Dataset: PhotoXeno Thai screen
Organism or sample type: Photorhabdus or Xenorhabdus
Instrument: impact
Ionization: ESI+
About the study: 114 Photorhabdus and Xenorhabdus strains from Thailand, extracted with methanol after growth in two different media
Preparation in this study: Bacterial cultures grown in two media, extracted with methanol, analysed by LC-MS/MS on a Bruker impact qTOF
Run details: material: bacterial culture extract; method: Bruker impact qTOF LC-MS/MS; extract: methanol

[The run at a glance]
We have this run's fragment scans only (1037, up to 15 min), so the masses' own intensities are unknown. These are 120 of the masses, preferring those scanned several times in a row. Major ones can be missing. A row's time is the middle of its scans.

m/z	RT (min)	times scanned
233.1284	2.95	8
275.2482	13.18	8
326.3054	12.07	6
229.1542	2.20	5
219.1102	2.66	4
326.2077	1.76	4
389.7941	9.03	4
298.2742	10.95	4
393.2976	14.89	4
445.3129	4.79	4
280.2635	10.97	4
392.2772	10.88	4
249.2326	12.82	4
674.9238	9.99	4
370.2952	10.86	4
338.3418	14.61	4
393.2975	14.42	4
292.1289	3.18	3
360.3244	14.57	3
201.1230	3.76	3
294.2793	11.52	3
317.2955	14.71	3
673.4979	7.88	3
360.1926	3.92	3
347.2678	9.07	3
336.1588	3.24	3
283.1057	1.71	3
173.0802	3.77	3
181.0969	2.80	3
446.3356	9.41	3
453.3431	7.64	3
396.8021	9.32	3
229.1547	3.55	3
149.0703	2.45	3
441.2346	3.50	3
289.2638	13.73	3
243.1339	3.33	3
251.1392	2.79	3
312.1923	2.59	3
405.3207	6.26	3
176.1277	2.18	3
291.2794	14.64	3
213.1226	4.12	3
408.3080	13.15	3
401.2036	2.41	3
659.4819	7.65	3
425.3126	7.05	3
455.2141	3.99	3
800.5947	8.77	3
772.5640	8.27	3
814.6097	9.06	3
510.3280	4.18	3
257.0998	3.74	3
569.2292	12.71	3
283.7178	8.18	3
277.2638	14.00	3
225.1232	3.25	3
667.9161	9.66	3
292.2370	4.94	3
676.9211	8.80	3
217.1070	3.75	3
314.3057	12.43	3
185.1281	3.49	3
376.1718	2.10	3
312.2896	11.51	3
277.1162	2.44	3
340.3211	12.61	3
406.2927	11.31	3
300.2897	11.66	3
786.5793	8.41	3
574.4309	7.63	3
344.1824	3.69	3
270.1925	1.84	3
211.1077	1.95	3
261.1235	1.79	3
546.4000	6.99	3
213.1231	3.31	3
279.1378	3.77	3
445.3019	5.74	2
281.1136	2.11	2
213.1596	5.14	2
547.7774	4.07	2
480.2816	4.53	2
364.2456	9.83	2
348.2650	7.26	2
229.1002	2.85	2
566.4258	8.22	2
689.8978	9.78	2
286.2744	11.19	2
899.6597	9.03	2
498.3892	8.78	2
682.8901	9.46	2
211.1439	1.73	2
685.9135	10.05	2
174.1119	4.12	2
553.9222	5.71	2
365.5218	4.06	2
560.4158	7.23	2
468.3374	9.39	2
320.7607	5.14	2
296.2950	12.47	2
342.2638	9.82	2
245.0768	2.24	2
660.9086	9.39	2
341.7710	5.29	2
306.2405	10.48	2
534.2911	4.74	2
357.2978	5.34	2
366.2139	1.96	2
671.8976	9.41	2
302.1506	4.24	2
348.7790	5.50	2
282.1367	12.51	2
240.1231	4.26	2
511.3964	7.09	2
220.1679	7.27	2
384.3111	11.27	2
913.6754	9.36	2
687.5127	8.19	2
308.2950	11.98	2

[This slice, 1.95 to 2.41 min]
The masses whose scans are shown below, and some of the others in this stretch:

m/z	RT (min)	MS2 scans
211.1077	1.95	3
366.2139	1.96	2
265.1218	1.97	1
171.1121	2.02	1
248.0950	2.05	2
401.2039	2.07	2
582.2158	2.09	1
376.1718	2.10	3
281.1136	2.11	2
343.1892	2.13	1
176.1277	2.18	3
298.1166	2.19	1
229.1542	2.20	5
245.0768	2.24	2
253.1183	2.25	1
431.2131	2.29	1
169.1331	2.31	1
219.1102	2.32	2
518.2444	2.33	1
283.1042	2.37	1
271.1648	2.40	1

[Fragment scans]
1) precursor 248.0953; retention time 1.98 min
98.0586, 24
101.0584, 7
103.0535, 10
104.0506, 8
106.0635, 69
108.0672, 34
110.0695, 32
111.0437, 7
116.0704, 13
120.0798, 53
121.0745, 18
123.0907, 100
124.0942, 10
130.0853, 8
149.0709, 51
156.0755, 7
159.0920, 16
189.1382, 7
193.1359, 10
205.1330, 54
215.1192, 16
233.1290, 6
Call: Ion formula probably C10H18NO4S+. This ion alone may not settle the call.

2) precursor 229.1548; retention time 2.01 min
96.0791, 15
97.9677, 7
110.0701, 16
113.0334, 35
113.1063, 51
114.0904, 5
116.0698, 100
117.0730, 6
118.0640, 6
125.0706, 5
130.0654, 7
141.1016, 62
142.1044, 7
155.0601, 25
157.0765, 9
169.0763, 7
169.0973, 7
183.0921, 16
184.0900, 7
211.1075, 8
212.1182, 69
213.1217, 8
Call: Ion formula probably C11H21N2O3+. A better scan would help confirm this.
Fragment ions: 169.0973 = C8H13N2O2+ loss of C3H8O | 141.1016 = C7H13N2O+ loss of C4H8O2 | 130.0654 = C9H8N+ | 125.0706 = C6H9N2O+ | 118.0640 = C8H8N+ | 116.0698 = C5H10NO2+ | 114.0904 = C6H12NO+ | 113.1063 = C6H13N2+ | 113.0334 = C4H5N2O2+ | 96.0791 = C6H10N+

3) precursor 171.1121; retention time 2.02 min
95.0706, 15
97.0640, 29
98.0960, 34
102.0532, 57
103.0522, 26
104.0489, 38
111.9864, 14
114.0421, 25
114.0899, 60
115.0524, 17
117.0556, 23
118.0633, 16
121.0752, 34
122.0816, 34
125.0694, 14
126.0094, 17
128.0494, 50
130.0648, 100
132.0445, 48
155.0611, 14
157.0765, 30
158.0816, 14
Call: Likely formula C8H14N2O2 ([M+H]+, ion C8H15N2O2+). A better scan would help confirm this.
Fragment ions: 125.0694 = C6H9N2O+ loss of C2H6O | 121.0752 = C7H9N2+ | 118.0633 = C8H8N+ loss of 2 H2O + NH3 | 114.0899 = C6H12NO+ loss of C2H3NO | 104.0489 = C7H6N+ | 102.0532 = C4H8NO2+ loss of C4H7N | 98.0960 = C6H12N+ loss of C2H3NO2 | 97.0640 = C6H9O+ loss of C2H6N2O

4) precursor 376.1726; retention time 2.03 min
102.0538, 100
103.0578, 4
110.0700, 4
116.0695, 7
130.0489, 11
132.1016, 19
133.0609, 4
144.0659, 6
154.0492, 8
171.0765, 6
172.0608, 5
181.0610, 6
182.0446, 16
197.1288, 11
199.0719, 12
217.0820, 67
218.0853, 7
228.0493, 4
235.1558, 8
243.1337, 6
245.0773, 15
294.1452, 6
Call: Likely formula C15H25N3O8 ([M+H]+, ion C15H26N3O8+). Likely class: Polypeptides.
Fragment ions: 294.1452 = C14H20N3O4+ | 243.1337 = C11H19N2O4+ | 217.0820 = C8H13N2O5+ | 197.1288 = C10H17N2O2+ | 182.0446 = C8H8NO4+ | 181.0610 = C8H9N2O3+ | 172.0608 = C7H10NO4+ | 171.0765 = C7H11N2O3+ | 154.0492 = C7H8NO3+ | 144.0659 = C6H10NO3+ | 132.1016 = C6H14NO2+ | 130.0489 = C5H8NO3+ | 116.0695 = C5H10NO2+ | 102.0538 = C4H8NO2+
Candidates for C15H25N3O8 [M+H]+, with the chance of each: 0.07 Asp-Glu-Ile, CCC(C)C(NC(=O)C(CCC(=O)O)NC(=O)C(N)CC(=O)O)C(=O)O | 0.06 Asp-Glu-Leu, CC(C)CC(NC(=O)C(CCC(=O)O)NC(=O)C(N)CC(=O)O)C(=O)O | 0.87 none of these

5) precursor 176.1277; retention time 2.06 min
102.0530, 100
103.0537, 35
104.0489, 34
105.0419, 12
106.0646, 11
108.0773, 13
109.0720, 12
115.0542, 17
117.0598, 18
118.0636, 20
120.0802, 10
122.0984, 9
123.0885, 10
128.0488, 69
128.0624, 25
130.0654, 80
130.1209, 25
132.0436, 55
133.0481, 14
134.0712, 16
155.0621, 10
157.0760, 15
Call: Likely formula C8H17NO3 ([M+H]+, ion C8H18NO3+). Some main peaks are unassigned, so the spectrum may be mixed.

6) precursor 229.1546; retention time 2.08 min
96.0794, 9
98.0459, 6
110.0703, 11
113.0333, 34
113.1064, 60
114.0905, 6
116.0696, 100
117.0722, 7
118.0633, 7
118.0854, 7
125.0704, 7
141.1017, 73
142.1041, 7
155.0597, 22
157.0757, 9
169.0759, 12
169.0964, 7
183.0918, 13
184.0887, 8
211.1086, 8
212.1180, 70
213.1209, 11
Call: Ion formula probably C11H21N2O3+. A better scan would help confirm this.
Fragment ions: 169.0964 = C8H13N2O2+ loss of C3H8O | 141.1017 = C7H13N2O+ loss of C4H8O2 | 125.0704 = C6H9N2O+ | 118.0854 = C5H12NO2+ | 118.0633 = C8H8N+ | 116.0696 = C5H10NO2+ | 114.0905 = C6H12NO+ | 113.1064 = C6H13N2+ | 113.0333 = C4H5N2O2+ | 96.0794 = C6H10N+

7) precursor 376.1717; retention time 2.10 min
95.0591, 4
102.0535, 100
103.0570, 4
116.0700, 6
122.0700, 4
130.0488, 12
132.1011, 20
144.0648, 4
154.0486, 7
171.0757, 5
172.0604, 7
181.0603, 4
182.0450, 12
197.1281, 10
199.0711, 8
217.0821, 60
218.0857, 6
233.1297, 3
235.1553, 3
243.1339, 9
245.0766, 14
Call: Likely formula C15H25N3O8 ([M+H]+, ion C15H26N3O8+).
Fragment ions: 243.1339 = C11H19N2O4+ | 199.0711 = C8H11N2O4+ | 197.1281 = C10H17N2O2+ | 182.0450 = C8H8NO4+ | 172.0604 = C7H10NO4+ | 171.0757 = C7H11N2O3+ | 154.0486 = C7H8NO3+ | 132.1011 = C6H14NO2+ | 130.0488 = C5H8NO3+ | 122.0700 = C6H8N3+ | 116.0700 = C5H10NO2+ | 102.0535 = C4H8NO2+
Candidates for C15H25N3O8 [M+H]+, with the chance of each: 0.07 Asp-Glu-Ile, CCC(C)C(NC(=O)C(CCC(=O)O)NC(=O)C(N)CC(=O)O)C(=O)O | 0.06 Asp-Glu-Leu, CC(C)CC(NC(=O)C(CCC(=O)O)NC(=O)C(N)CC(=O)O)C(=O)O | 0.87 none of these

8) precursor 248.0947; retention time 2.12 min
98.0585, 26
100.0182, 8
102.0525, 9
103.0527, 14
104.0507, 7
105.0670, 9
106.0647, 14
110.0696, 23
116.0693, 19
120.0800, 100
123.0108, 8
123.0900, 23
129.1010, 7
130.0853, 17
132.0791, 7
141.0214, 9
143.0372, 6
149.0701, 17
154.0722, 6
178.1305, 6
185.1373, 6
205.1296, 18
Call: Fragments with one fitting formula: 116.0693 C5H10NO2+, 102.0525 C4H8NO2+. No confident formula. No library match.

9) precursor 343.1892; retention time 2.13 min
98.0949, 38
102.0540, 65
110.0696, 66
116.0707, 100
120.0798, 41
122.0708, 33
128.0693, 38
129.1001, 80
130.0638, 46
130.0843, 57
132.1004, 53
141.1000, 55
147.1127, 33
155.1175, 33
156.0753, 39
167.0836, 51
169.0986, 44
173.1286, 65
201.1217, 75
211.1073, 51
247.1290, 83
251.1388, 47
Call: Fragments with one fitting formula: 116.0707 C5H10NO2+, 102.0540 C4H8NO2+, 98.0949 C6H12N+. No confident formula. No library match.

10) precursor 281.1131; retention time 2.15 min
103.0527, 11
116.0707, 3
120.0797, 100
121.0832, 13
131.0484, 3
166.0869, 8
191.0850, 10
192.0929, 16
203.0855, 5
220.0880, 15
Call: Likely formula C13H16N2O5 ([M+H]+, ion C13H17N2O5+).
Fragment ions: 166.0869 = C9H12NO2+ | 120.0797 = C8H10N+ | 103.0527 = C8H7+

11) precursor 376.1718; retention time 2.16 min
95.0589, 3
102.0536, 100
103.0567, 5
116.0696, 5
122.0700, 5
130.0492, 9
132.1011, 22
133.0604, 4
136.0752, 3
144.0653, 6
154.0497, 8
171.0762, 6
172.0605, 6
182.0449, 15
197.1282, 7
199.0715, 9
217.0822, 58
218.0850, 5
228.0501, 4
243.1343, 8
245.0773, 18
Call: Likely formula C15H25N3O8 ([M+H]+, ion C15H26N3O8+).
Fragment ions: 243.1343 = C11H19N2O4+ | 199.0715 = C8H11N2O4+ | 197.1282 = C10H17N2O2+ | 182.0449 = C8H8NO4+ | 172.0605 = C7H10NO4+ | 171.0762 = C7H11N2O3+ | 154.0497 = C7H8NO3+ | 144.0653 = C6H10NO3+ | 133.0604 = C4H9N2O3+ | 132.1011 = C6H14NO2+ | 130.0492 = C5H8NO3+ | 122.0700 = C6H8N3+ | 116.0696 = C5H10NO2+ | 102.0536 = C4H8NO2+
Candidates for C15H25N3O8 [M+H]+, with the chance of each: 0.07 Asp-Glu-Ile, CCC(C)C(NC(=O)C(CCC(=O)O)NC(=O)C(N)CC(=O)O)C(=O)O | 0.06 Asp-Glu-Leu, CC(C)CC(NC(=O)C(CCC(=O)O)NC(=O)C(N)CC(=O)O)C(=O)O | 0.87 none of these

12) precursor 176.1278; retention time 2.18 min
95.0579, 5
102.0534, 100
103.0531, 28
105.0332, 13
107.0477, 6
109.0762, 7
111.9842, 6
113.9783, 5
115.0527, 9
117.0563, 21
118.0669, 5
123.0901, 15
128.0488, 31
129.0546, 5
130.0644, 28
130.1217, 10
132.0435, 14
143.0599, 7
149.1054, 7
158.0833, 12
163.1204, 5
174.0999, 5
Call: Likely formula C8H17NO3 ([M+H]+, ion C8H18NO3+). Some main peaks are unassigned, so the spectrum may be mixed.

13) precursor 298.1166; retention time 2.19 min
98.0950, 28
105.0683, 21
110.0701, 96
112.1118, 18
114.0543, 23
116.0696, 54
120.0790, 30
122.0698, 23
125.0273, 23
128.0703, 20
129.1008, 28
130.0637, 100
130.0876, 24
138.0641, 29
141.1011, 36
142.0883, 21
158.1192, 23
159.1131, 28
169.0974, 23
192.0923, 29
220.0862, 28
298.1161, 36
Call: Candidate ion formulas, none certain: C16H16N3O3+, score 0.65. The first would be C16H15N3O3 as [M+H]+. If C16H16N3O3+: assigned ions: 220.0862 C14H10N3+, 138.0641 C6H8N3O+, 130.0637 C9H8N+, 128.0703 C6H10NO2+, 122.0698 C6H8N3+, 120.0790 C8H10N+, 116.0696 C5H10NO2+, 114.0543 C5H8NO2+, 110.0701 C5H8N3+, 105.0683 C8H9+. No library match.

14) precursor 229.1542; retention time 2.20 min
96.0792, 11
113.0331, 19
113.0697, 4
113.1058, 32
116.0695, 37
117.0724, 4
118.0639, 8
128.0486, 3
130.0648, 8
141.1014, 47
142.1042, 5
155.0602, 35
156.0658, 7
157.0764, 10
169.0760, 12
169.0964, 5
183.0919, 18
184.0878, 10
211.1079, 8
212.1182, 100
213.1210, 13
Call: Ion formula probably C11H21N2O3+. A better scan would help confirm this. Some main peaks are unassigned, so the spectrum may be mixed.

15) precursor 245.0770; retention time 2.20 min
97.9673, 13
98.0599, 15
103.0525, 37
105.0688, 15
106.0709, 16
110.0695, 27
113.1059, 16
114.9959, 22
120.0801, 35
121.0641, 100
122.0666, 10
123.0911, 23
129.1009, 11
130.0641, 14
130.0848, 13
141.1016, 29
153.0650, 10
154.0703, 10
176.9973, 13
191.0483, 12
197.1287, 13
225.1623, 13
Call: Fragments with one fitting formula: 113.1059 C6H13N2+. No confident formula. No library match.

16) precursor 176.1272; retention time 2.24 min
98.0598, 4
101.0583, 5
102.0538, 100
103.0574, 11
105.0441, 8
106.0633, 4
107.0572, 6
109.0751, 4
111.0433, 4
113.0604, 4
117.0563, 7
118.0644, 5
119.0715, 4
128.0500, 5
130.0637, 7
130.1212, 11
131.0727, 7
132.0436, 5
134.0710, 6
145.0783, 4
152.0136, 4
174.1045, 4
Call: Likely formula C8H17NO3 ([M+H]+, ion C8H18NO3+).
Fragment ions: 130.1212 = C7H16NO+ loss of CH2O2 | 113.0604 = C6H9O2+ | 102.0538 = C4H8NO2+ loss of C4H10O | 101.0583 = C5H9O2+ loss of C3H9NO

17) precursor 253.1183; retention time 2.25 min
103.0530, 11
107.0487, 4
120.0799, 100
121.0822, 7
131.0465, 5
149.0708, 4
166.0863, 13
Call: Tentatively Ser-phe, NC(CO)C(=O)NC(Cc1ccccc1)C(=O)O or a related isomer (C12H16N2O4, [M+H]+).
Fragment ions: 166.0863 = C9H12NO2+ loss of C3H5NO2 | 149.0708 = C8H9N2O+ | 131.0465 = C9H7O+ | 120.0799 = C8H10N+ | 107.0487 = C7H7O+ | 103.0530 = C8H7+

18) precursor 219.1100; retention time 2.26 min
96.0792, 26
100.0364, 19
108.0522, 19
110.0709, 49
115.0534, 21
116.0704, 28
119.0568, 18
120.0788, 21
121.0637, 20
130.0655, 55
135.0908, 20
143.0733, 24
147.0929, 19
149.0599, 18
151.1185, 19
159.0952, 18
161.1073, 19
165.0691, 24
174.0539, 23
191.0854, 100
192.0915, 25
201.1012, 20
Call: Ion formula probably C12H15N2O2+. A better scan would help confirm this.
Fragment ions: 201.1012 = C12H13N2O+ loss of H2O | 174.0539 = C10H8NO2+ loss of C2H7N | 161.1073 = C10H13N2+ loss of C2H2O2 | 149.0599 = C9H9O2+ loss of C3H6N2 | 135.0908 = C8H11N2+ loss of C4H4O2 | 130.0655 = C9H8N+ loss of C3H7NO2 | 121.0637 = C8H9O+ loss of C4H6N2O | 120.0788 = C8H10N+ loss of C4H5NO2 | 116.0704 = C5H10NO2+ | 115.0534 = C9H7+ | 96.0792 = C6H10N+

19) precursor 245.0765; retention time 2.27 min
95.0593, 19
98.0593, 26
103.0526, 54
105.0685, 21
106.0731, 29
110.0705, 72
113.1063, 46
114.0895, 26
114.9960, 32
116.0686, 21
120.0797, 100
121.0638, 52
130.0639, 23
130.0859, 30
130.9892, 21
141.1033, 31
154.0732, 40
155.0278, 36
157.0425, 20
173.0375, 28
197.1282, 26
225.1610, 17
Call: Fragments with one fitting formula: 141.1033 C7H13N2O+, 116.0686 C5H10NO2+, 113.1063 C6H13N2+. Candidate ion formulas, none certain: C9H13N2O6+, score 0.12. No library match.

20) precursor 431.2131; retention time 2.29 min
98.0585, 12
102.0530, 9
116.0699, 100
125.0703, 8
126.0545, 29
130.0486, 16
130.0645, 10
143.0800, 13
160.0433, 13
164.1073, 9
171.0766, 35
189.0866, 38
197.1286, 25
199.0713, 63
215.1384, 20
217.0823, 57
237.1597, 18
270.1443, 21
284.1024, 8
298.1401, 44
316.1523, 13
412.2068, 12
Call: Likely formula C18H30N4O8 ([M+H]+, ion C18H31N4O8+).
Fragment ions: 298.1401 = C13H20N3O5+ | 284.1024 = C15H14N3O3+ | 215.1384 = C10H19N2O3+ | 199.0713 = C8H11N2O4+ | 197.1286 = C10H17N2O2+ | 189.0866 = C7H13N2O4+ | 171.0766 = C7H11N2O3+ | 164.1073 = C10H14NO+ | 143.0800 = C6H11N2O2+ | 130.0645 = C9H8N+ | 130.0486 = C5H8NO3+ | 126.0545 = C6H8NO2+ | 125.0703 = C6H9N2O+ | 116.0699 = C5H10NO2+ | 98.0585 = C5H8NO+

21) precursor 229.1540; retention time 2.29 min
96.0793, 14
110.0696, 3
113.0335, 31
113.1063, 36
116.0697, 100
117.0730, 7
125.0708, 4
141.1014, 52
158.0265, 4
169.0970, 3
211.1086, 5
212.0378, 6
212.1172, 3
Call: Likely formula C11H20N2O3 ([M+H]+, ion C11H21N2O3+). Likely class: Carboxylic acids and derivatives.
Fragment ions: 141.1014 = C7H13N2O+ loss of C4H8O2 | 116.0697 = C5H10NO2+ | 113.1063 = C6H13N2+ | 113.0335 = C4H5N2O2+ | 96.0793 = C6H10N+

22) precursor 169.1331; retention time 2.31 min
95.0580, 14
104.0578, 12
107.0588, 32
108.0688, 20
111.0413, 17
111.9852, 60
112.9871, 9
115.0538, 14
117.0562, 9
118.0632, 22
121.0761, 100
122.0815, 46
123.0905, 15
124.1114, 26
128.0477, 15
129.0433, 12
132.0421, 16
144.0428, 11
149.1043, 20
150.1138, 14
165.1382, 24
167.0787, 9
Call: Likely formula C9H16N2O ([M+H]+, ion C9H17N2O+). A better scan would help confirm this.
Fragment ions: 124.1114 = C8H14N+ loss of CH3NO | 123.0905 = C7H11N2+ loss of C2H6O | 121.0761 = C7H9N2+ | 107.0588 = C6H7N2+ | 95.0580 = C5H7N2+ loss of C4H10O

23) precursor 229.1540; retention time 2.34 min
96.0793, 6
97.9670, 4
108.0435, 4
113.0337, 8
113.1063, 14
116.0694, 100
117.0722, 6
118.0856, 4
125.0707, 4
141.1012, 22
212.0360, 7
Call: Likely formula C11H20N2O3 ([M+H]+, ion C11H21N2O3+).
Fragment ions: 141.1012 = C7H13N2O+ loss of C4H8O2 | 125.0707 = C6H9N2O+ | 116.0694 = C5H10NO2+ | 113.1063 = C6H13N2+ | 113.0337 = C4H5N2O2+ | 108.0435 = C6H6NO+ | 96.0793 = C6H10N+

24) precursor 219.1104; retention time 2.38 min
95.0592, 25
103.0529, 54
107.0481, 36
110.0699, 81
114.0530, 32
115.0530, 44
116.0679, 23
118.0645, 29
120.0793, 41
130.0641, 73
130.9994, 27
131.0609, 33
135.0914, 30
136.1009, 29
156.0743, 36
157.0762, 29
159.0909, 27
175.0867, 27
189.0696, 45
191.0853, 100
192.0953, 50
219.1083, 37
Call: Likely formula C12H14N2O2 ([M+H]+, ion C12H15N2O2+). A better scan would help confirm this.
Fragment ions: 175.0867 = C10H11N2O+ loss of C2H4O | 159.0909 = C10H11N2+ loss of C2H4O2 | 157.0762 = C10H9N2+ loss of C2H6O2 | 135.0914 = C8H11N2+ loss of C4H4O2 | 131.0609 = C8H7N2+ loss of C4H8O2 | 130.0641 = C9H8N+ loss of C3H7NO2 | 120.0793 = C8H10N+ loss of C4H5NO2 | 118.0645 = C8H8N+ | 115.0530 = C9H7+ | 114.0530 = C5H8NO2+ | 107.0481 = C7H7O+ | 103.0529 = C8H7+ | 95.0592 = C5H7N2+

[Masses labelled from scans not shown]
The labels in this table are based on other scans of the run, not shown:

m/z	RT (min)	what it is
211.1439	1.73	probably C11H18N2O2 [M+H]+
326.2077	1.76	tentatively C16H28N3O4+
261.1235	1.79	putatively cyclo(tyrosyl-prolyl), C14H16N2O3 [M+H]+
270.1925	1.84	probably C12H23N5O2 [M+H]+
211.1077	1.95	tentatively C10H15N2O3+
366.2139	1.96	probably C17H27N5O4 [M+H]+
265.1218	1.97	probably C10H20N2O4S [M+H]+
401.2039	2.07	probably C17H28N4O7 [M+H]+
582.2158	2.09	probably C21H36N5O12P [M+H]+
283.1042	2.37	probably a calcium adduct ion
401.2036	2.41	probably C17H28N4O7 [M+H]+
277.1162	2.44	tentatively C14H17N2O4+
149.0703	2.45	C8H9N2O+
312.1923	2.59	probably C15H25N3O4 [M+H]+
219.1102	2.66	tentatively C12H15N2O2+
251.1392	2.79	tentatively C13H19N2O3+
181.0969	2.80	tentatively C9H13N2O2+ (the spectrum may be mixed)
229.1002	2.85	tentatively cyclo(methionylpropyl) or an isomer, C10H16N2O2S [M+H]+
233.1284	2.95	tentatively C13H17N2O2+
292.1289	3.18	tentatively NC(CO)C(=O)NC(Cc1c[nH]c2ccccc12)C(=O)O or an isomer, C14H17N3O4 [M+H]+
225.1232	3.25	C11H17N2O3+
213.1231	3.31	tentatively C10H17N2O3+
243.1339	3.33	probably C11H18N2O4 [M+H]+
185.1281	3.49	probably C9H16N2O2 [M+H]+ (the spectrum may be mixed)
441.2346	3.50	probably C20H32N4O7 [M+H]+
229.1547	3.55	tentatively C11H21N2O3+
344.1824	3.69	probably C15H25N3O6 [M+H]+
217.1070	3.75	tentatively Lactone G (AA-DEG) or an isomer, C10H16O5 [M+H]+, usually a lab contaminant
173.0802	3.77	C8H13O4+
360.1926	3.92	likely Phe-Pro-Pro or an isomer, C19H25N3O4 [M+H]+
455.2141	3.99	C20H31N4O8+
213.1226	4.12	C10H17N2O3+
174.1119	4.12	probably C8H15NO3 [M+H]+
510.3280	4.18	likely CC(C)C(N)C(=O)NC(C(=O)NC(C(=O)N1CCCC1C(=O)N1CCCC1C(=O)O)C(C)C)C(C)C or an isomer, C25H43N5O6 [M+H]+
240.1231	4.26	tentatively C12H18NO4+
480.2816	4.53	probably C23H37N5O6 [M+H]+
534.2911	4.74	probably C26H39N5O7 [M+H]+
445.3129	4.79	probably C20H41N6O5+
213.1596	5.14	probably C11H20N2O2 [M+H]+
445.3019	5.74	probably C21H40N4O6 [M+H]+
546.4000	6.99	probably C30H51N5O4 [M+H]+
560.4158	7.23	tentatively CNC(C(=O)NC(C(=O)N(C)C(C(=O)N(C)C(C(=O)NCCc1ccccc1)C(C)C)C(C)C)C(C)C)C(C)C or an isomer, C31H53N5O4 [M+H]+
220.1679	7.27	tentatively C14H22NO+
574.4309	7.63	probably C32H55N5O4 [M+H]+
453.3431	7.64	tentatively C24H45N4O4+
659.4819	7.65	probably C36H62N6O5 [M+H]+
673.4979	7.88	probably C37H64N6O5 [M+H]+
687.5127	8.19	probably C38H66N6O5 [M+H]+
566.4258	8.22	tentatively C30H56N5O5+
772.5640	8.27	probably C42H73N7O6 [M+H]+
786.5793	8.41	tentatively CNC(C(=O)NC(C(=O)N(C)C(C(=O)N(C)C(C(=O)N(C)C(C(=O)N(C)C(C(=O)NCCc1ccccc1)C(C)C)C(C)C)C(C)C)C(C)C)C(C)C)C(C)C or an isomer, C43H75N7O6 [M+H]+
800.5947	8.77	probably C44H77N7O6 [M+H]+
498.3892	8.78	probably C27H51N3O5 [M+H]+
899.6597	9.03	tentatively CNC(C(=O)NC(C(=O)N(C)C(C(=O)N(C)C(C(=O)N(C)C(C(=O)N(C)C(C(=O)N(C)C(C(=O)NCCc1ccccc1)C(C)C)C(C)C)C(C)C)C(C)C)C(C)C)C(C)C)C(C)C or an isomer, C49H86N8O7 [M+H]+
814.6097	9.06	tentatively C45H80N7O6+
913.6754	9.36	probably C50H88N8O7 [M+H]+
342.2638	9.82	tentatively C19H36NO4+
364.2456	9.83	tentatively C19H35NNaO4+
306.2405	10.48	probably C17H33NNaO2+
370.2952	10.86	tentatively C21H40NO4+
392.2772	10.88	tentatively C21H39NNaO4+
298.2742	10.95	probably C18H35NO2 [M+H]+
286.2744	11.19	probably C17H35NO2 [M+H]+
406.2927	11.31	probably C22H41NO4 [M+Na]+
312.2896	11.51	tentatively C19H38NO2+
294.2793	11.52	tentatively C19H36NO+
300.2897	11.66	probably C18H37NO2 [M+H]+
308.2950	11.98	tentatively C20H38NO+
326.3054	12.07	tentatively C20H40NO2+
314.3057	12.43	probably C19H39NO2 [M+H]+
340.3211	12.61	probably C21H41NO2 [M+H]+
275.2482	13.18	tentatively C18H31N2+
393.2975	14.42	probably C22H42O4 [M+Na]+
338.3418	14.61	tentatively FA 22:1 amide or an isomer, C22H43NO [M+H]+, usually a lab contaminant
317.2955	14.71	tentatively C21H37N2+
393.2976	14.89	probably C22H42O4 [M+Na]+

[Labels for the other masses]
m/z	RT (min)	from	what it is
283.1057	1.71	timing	probably [M+Na]+ of the molecule that gives 261.1235 (putatively cyclo(tyrosyl-prolyl))
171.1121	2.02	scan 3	probably C8H14N2O2 [M+H]+
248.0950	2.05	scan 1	tentatively C10H18NO4S+
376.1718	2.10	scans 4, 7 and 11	probably C15H25N3O8 [M+H]+
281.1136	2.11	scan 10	probably C13H16N2O5 [M+H]+
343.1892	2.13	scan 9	no label
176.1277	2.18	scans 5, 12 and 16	probably C8H17NO3 [M+H]+ (the spectrum may be mixed)
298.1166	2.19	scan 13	no label
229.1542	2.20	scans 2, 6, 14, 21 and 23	probably C11H20N2O3 [M+H]+
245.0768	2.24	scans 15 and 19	no label
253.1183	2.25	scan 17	tentatively Ser-phe or an isomer, C12H16N2O4 [M+H]+
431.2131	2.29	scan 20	probably C18H30N4O8 [M+H]+
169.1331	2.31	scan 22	probably C9H16N2O [M+H]+
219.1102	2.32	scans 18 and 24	probably C12H14N2O2 [M+H]+
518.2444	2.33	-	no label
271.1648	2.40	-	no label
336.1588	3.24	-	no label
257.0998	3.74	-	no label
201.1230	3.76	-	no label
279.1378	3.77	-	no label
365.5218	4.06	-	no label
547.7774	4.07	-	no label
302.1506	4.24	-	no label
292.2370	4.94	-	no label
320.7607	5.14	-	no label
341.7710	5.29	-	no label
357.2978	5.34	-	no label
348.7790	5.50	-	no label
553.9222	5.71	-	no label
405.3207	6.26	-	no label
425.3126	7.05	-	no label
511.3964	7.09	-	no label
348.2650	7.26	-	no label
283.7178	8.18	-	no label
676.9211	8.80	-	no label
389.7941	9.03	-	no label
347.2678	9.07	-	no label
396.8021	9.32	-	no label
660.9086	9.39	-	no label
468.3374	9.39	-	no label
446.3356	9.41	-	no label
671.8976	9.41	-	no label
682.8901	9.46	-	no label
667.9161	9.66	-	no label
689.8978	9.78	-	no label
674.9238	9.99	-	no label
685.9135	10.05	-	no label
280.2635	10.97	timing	probably [M+H-H2O]+ of the molecule that gives 298.2742 (C18H35NO2)
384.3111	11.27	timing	probably [M+H]+ of the molecule that gives 406.2927 (C22H41NO4)
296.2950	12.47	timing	probably [M+H-H2O]+ of the molecule that gives 314.3057 (C19H39NO2)
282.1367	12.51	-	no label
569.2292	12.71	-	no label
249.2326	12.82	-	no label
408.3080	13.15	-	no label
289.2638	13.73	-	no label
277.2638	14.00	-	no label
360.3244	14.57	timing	probably [M+Na]+ of the molecule that gives 338.3418 (tentatively FA 22:1 amide or an isomer), usually a lab contaminant
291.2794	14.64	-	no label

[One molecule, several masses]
- At 1.79 min, 2 masses probably come from one molecule, putatively cyclo(tyrosyl-prolyl) (C14H16N2O3): 261.1235 [M+H]+ and 283.1057 [M+Na]+.
- At 10.95 min, 2 masses probably come from one molecule, C18H35NO2: 298.2742 [M+H]+ and 280.2635 [M+H-H2O]+.
- At 11.31 min, 2 masses probably come from one molecule, C22H41NO4: 406.2927 [M+Na]+ and 384.3111 [M+H]+.
- At 12.43 min, 2 masses probably come from one molecule, C19H39NO2: 314.3057 [M+H]+ and 296.2950 [M+H-H2O]+.
- At 14.61 min, 2 masses probably come from one molecule, tentatively FA 22:1 amide or an isomer (C22H43NO), usually a lab contaminant: 338.3418 [M+H]+ and 360.3244 [M+Na]+.